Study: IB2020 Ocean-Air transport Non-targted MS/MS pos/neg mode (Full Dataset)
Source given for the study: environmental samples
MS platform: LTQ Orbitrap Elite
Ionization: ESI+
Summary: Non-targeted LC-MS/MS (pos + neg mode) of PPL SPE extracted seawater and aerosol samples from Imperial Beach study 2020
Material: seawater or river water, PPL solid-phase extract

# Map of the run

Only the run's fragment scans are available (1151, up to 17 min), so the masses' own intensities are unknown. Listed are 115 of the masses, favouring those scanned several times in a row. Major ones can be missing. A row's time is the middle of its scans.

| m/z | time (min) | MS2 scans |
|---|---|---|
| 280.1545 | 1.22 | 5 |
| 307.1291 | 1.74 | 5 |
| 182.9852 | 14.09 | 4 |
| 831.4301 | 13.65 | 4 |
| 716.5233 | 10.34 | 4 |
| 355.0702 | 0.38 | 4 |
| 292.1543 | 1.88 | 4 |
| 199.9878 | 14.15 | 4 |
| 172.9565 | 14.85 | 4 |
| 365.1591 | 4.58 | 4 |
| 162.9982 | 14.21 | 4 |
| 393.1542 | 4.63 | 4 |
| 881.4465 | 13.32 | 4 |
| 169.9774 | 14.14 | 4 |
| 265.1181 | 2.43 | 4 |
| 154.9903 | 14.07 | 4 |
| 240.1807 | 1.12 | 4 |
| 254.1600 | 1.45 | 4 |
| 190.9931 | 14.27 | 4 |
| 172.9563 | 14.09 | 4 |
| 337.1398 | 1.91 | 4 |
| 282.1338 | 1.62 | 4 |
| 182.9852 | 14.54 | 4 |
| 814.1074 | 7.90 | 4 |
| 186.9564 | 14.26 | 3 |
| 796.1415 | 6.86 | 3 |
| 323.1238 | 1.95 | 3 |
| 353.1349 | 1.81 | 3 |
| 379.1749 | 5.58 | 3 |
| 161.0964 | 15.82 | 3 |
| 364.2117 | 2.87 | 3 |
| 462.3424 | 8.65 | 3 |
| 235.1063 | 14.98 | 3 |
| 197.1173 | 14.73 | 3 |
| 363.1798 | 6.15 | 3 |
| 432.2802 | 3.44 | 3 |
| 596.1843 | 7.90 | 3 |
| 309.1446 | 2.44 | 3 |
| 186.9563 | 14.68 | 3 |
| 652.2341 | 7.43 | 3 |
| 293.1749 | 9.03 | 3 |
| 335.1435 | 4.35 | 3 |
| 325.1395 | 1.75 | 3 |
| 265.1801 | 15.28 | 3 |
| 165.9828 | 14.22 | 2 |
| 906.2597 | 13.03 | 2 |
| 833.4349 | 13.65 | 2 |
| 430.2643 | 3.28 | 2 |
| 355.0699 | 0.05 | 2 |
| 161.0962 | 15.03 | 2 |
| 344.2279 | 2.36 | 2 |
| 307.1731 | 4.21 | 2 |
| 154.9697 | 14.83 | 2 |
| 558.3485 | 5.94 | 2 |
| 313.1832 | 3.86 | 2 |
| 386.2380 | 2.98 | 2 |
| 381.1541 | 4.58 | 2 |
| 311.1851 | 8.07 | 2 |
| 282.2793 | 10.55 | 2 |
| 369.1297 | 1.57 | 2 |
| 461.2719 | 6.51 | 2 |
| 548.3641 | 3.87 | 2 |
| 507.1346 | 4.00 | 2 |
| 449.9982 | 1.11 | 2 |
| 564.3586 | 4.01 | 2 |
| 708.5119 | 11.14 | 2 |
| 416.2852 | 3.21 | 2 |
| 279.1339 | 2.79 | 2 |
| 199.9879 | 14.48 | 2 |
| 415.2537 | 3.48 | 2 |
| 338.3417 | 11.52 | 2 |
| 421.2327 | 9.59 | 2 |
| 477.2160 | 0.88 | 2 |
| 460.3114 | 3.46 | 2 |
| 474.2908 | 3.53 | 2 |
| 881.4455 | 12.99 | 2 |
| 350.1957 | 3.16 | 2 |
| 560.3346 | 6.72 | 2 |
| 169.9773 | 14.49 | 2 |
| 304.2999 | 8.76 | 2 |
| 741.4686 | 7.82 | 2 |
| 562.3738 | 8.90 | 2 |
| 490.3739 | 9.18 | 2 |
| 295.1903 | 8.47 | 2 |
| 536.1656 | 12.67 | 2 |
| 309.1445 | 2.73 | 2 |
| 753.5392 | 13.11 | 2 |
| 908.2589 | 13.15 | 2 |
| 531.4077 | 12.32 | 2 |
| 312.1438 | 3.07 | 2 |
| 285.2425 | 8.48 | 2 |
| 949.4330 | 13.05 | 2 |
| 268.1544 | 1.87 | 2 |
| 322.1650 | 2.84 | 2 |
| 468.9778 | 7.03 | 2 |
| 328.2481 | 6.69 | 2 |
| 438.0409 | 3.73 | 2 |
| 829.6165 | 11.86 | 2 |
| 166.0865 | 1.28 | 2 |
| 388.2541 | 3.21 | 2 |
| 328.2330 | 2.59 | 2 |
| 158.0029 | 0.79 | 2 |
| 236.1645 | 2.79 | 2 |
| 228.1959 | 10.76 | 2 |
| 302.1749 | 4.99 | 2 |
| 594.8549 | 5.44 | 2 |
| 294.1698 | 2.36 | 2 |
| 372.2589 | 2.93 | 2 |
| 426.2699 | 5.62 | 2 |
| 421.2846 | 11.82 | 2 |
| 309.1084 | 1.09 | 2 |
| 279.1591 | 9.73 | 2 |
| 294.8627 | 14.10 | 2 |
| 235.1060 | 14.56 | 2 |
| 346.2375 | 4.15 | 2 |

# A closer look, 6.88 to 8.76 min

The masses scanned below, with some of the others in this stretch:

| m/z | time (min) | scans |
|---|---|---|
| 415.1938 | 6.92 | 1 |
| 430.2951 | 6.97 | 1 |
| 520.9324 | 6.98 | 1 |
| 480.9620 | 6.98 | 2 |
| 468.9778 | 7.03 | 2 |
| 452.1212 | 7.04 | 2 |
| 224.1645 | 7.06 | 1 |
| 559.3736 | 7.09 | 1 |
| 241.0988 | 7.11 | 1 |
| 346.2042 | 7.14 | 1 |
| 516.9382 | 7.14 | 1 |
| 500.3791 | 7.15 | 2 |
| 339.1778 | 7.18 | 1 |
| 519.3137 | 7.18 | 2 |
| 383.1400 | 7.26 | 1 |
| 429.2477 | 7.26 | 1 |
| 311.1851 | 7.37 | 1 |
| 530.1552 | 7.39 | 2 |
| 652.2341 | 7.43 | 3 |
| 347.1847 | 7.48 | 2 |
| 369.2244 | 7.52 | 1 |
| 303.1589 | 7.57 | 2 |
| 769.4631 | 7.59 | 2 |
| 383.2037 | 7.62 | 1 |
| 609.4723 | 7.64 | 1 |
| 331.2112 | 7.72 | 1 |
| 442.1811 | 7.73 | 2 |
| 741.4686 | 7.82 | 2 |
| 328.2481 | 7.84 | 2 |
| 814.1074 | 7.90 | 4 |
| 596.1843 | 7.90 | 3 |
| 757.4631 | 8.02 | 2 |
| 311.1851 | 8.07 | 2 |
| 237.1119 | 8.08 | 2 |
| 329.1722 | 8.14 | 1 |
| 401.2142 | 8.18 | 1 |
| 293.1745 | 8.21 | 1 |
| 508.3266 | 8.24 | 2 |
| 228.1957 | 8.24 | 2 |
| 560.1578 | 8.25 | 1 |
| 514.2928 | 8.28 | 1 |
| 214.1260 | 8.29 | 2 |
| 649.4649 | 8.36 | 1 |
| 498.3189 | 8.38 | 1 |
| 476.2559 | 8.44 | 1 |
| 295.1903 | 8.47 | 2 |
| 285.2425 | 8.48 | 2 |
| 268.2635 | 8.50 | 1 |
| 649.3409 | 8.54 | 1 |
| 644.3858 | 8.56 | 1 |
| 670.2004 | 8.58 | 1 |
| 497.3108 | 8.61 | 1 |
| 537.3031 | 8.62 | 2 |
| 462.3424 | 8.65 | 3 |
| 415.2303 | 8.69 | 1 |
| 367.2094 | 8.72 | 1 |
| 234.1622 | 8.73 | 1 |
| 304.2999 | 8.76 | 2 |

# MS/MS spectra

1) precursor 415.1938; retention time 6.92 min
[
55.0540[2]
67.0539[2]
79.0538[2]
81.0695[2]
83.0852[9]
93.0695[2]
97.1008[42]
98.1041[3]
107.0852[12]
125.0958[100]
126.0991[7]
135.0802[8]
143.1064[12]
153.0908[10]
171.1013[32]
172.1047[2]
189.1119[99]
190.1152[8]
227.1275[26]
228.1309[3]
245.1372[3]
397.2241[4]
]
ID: Tentative formulas, best first: C24H31O4S+ 0.45. Small ions: 171.1013 C9H15O3+, 153.0908 C9H13O2+, 143.1064 C8H15O2+, 135.0802 C9H11O+, 125.0958 C8H13O+, 107.0852 C8H11+, 97.1008 C7H13+, 83.0852 C6H11+.

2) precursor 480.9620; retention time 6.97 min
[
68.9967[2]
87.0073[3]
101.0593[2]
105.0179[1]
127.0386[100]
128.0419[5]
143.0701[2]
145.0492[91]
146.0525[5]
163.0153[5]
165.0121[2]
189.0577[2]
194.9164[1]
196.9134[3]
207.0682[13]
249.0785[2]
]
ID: Small ions: 145.0492 C6H9O4+, 127.0386 C6H7O3+.

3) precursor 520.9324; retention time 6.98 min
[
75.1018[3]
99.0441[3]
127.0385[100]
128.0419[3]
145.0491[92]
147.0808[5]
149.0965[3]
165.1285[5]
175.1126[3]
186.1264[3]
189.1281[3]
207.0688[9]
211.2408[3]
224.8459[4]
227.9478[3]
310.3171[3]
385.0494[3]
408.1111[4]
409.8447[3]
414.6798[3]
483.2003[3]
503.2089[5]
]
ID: Tentative formulas, best first: C16H9O16S2+ 0.12. Small ions: 145.0491 C6H9O4+, 127.0385 C6H7O3+.

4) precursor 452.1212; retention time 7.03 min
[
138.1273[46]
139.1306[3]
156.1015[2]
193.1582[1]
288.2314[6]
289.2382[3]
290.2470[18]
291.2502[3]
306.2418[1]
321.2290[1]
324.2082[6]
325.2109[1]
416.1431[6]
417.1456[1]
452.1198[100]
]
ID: Losses from the precursor: HCl to 416.1431. Small ions: 138.1273 C9H16N+.

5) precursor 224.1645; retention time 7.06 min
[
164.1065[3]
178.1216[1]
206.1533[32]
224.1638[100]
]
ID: Likely formula C13H21NO2 ([M+H]+, ion C13H22NO2+).
Peak assignments: 164.1065 C10H14NO+ (loss of C3H8O); 206.1533 C13H20NO+ (loss of H2O); 224.1638 C13H22NO2+ (precursor)

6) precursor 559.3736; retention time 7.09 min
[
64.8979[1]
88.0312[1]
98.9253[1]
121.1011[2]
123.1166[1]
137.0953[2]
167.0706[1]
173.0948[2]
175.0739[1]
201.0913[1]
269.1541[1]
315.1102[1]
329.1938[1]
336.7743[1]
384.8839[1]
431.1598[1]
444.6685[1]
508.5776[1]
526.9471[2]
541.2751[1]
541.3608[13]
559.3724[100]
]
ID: Tentative composition C32H51N2O6+. This scan alone may not settle the call.
Peak assignments: 121.1011 C9H13+; 123.1166 C9H15+; 137.0953 C9H13O+; 167.0706 C9H11O3+; 173.0948 C12H13O+; 175.0739 C11H11O2+; 329.1938 C17H29O6+; 541.3608 C32H49N2O5+ (loss of H2O); 559.3724 C32H51N2O6+ (precursor)

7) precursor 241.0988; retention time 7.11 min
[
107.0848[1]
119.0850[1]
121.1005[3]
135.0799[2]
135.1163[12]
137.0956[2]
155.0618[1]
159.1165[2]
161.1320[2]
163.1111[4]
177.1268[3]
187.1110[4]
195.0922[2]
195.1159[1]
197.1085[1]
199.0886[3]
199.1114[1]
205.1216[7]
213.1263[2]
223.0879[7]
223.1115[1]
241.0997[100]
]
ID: Tentative formulas, best first: C13H18ClO2+ 0.46. Losses from the precursor: H2O to 223.0879, HCl to 205.1216, C2H2O to 199.0886, HPO3 to 161.1320. Small ions: 163.1111 C11H15O+, 161.1320 C12H17+, 159.1165 C12H15+, 137.0956 C9H13O+, 135.1163 C10H15+, 135.0799 C9H11O+, 121.1005 C9H13+, 119.0850 C9H11+, 107.0848 C8H11+.

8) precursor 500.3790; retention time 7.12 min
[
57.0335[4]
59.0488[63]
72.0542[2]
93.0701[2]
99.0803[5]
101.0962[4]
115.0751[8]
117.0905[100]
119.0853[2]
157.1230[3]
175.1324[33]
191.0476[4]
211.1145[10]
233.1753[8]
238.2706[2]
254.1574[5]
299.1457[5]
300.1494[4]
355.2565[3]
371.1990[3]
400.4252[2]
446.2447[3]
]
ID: [M+NH4]+ of C24H50O9, probably PPG (8), CC(O)COC(C)COC(C)COC(C)COC(C)COC(C)COC(C)COC(C)CO. Class: Organooxygen compounds.
Peak assignments: 59.0488 C3H7O+; 99.0803 C6H11O+; 115.0751 C6H11O2+; 117.0905 C6H13O2+; 175.1324 C9H19O3+
Candidates for C24H50O9 [M+NH4]+, with the chance of each: PPG (8), CC(O)COC(C)COC(C)COC(C)COC(C)COC(C)COC(C)COC(C)CO (0.70); CC(O)COC(C)COC(C)COC(C)COCC(C)OCC(C)OCC(C)OCC(C)O (0.06); something else (0.24)

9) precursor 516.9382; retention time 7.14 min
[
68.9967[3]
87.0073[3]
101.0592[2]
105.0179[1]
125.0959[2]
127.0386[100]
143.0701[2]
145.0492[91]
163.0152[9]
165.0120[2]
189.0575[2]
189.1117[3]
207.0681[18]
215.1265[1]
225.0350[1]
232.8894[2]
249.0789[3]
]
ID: Small ions: 145.0492 C6H9O4+, 127.0386 C6H7O3+.

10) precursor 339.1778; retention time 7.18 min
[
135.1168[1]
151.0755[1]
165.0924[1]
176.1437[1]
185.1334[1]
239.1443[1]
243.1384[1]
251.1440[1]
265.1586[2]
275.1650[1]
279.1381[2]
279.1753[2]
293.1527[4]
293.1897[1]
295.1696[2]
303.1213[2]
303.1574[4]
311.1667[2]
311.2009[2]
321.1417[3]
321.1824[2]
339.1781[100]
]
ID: Tentative composition C16H28NaO6+. This ion alone may not settle the call.

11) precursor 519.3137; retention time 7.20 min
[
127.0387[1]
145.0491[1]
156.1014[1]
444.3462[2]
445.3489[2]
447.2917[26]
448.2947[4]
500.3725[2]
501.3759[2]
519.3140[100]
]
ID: Tentatively CCCCCCCOCCOCCOCCOCCOCCOCCOCCOCCC(=O)O (C24H48O10, [M+Na]+).
Peak assignments: 127.0387 C6H7O3+; 145.0491 C6H9O4+; 447.2917 C21H44NaO8+ (loss of C3H4O2); 519.3140 C24H48NaO10+ (precursor)
Candidates for C24H48O10 [M+Na]+, with the chance of each: CCCCCCCOCCOCCOCCOCCOCCOCCOCCOCCC(=O)O (0.67); CC(O)COC(C)COC(C)COC(C)COC(C)COC(C)COC(C)COCCC(=O)O (0.05); something else (0.28)

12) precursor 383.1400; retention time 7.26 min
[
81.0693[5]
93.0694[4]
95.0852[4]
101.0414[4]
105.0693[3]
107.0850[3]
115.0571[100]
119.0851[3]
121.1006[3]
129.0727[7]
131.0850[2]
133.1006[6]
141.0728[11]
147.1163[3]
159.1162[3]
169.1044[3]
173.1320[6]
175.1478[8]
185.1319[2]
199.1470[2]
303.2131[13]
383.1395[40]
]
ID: Small ions: 173.1320 C13H17+, 133.1006 C10H13+.

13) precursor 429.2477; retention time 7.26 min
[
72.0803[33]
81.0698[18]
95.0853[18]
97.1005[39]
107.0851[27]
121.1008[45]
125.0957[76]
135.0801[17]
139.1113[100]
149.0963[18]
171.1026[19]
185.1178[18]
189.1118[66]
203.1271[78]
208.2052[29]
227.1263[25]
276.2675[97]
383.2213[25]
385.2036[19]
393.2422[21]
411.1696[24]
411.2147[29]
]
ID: Tentative composition C22H37O8+. This scan alone may not settle the call.
Peak assignments: 81.0698 C6H9+; 95.0853 C7H11+; 97.1005 C7H13+; 107.0851 C8H11+; 121.1008 C9H13+; 125.0957 C8H13O+; 135.0801 C9H11O+; 139.1113 C9H15O+; 149.0963 C10H13O+; 189.1118 C9H17O4+; 203.1271 C10H19O4+; 227.1263 C12H19O4+

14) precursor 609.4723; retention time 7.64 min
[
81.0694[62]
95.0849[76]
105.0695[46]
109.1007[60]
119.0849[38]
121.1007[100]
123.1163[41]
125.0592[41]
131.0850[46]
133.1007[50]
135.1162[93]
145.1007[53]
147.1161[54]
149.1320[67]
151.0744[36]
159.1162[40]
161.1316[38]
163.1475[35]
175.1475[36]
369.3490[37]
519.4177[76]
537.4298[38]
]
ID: Tentative composition C36H65O7+.
Peak assignments: 81.0694 C6H9+; 95.0849 C7H11+; 105.0695 C8H9+; 109.1007 C8H13+; 119.0849 C9H11+; 121.1007 C9H13+; 123.1163 C9H15+; 125.0592 C7H9O2+; 131.0850 C10H11+; 133.1007 C10H13+; 135.1162 C10H15+; 145.1007 C11H13+; 147.1161 C11H15+; 149.1320 C11H17+; 151.0744 C9H11O2+; 159.1162 C12H15+; 161.1316 C12H17+; 163.1475 C12H19+; 175.1475 C13H19+; 519.4177 C36H55O2+; 537.4298 C36H57O3+

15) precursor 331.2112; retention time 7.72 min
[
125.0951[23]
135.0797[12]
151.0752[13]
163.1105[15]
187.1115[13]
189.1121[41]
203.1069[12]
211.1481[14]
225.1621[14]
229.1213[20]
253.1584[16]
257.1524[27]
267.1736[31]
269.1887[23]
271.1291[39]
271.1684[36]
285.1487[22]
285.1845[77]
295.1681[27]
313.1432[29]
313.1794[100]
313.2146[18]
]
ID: Unknown.

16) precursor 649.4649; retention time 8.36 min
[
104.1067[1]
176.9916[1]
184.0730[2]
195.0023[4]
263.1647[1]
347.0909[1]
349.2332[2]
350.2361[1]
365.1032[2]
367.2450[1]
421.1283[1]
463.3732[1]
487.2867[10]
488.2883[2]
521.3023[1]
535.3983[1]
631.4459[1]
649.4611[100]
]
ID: Tentative composition C36H66NaO8+. This ion alone may not settle the call.

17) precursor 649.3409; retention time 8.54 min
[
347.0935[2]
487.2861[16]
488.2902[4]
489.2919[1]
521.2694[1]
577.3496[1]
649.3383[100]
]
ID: Likely formula C29H54O14 ([M+Na]+, ion C29H54NaO14+). Class: Glycerolipids.
Peak assignments: 347.0935 C12H20NaO10+; 487.2861 C23H44NaO9+; 649.3383 C29H54NaO14+ (precursor)

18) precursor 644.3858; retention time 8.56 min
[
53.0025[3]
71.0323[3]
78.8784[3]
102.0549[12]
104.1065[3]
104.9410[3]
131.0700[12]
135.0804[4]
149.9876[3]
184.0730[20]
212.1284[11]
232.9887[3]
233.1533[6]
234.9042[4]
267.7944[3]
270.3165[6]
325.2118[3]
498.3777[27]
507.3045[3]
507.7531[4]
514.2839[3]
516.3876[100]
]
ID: Appears at about the same time as scan 17, and together they fit one molecule, C29H54O14, as [M+Na]+ there and [M+NH4]+ here. So this ion is probably C29H58NO14+.
Peak assignments: 131.0700 C6H11O3+; 233.1533 C15H21O2+; 498.3777 C28H52NO6+

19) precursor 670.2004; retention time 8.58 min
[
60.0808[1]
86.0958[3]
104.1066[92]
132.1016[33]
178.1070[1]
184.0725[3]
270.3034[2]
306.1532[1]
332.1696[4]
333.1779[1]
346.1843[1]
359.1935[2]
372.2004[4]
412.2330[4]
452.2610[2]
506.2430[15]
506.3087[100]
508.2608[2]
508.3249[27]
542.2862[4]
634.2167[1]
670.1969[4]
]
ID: Small ions: 132.1016 C6H14NO2+, 104.1066 C5H14NO+.

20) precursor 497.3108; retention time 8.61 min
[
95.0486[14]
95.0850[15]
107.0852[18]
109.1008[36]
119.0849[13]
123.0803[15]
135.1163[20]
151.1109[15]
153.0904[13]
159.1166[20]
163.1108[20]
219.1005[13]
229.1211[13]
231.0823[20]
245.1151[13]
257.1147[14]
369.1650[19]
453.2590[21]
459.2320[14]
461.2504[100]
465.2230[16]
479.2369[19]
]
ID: Tentative composition C27H45O8+.

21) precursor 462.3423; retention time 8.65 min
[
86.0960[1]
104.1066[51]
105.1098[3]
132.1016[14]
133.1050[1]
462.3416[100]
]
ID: Tentatively LDGCC 14:0, CCCCCCCCCCCCCC(=O)OCC(O)COC(OCC[N+](C)(C)C)C(=O)[O-] or a related isomer (C24H47NO7, [M+H]+).
Peak assignments: 104.1066 C5H14NO+; 132.1016 C6H14NO2+; 462.3416 C24H48NO7+ (precursor)

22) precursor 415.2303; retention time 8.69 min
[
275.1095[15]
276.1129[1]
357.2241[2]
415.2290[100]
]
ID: Tentative composition C19H36NaO8+.
Peak assignments: 275.1095 C10H20NaO7+; 357.2241 C17H34NaO6+ (loss of C2H2O2); 415.2290 C19H36NaO8+ (precursor)

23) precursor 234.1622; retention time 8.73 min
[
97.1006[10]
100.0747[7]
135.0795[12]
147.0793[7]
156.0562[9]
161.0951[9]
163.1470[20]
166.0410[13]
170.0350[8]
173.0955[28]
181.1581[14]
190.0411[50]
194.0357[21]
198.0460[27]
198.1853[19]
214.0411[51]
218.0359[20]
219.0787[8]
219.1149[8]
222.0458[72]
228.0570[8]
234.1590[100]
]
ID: Tentative composition C12H25ClNO+. This scan alone may not settle the call.

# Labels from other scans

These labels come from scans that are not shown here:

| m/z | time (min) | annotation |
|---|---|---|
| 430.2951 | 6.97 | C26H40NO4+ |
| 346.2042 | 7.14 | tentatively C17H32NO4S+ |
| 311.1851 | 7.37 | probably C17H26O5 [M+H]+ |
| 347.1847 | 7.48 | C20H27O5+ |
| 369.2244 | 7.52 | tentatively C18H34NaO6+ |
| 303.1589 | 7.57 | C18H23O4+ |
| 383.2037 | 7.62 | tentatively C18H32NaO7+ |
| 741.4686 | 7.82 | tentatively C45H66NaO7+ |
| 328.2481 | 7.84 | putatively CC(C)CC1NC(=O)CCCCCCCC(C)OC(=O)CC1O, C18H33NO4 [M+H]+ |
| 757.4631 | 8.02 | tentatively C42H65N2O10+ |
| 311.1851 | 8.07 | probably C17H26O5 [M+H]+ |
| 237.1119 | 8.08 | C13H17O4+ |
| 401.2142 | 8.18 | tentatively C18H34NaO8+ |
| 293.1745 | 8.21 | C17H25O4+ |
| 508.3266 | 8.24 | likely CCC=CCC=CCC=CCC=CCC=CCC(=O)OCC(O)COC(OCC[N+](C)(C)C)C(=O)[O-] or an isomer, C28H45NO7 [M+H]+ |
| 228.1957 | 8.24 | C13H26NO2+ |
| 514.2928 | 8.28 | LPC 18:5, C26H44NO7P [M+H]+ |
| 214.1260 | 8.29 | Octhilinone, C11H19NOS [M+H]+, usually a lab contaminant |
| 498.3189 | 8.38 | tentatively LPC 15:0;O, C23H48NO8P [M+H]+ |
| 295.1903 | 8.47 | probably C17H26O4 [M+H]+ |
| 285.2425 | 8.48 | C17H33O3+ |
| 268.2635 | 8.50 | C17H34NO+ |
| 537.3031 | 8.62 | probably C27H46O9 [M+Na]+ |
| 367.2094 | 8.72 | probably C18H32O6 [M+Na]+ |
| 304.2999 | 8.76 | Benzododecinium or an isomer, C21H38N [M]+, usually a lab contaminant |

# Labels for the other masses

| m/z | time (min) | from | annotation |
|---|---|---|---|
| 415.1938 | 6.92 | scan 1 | unknown |
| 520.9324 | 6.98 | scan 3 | unknown |
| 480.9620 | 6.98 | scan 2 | unknown |
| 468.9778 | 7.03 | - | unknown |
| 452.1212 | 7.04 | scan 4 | unknown |
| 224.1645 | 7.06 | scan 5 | probably C13H21NO2 [M+H]+ |
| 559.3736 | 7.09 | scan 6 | tentatively C32H51N2O6+ |
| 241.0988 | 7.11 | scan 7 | unknown |
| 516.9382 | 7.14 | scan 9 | unknown |
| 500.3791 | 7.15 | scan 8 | likely PPG (8), C24H50O9 [M+NH4]+, usually a lab contaminant |
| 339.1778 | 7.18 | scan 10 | tentatively C16H28NaO6+ |
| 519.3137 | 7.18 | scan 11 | tentatively CCCCCCCOCCOCCOCCOCCOCCOCCOCCOCCC(=O)O, C24H48O10 [M+Na]+, usually a lab contaminant |
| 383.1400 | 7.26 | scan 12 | unknown |
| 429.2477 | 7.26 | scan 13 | tentatively C22H37O8+ |
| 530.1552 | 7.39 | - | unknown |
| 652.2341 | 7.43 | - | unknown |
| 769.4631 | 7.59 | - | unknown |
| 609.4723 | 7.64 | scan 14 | tentatively C36H65O7+ |
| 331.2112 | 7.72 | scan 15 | unknown |
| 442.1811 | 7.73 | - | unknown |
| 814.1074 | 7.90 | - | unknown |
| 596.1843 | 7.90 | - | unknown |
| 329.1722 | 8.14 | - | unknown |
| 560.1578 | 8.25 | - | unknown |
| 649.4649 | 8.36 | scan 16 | tentatively C36H66NaO8+ |
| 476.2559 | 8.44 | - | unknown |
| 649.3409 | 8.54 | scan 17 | probably C29H54O14 [M+Na]+ |
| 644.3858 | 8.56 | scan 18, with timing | probably [M+NH4]+ of the molecule that gives 649.3409 (C29H54O14) |
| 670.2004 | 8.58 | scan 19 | unknown |
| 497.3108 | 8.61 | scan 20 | tentatively C27H45O8+ |
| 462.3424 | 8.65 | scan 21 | tentatively LDGCC 14:0 or an isomer, C24H47NO7 [M+H]+ |
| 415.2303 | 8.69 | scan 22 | tentatively C19H36NaO8+ |
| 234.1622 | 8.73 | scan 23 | tentatively C12H25ClNO+ |

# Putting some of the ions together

- At 8.54 min, 2 masses probably come from one molecule, C29H54O14: 649.3409 [M+Na]+ and 644.3858 [M+NH4]+.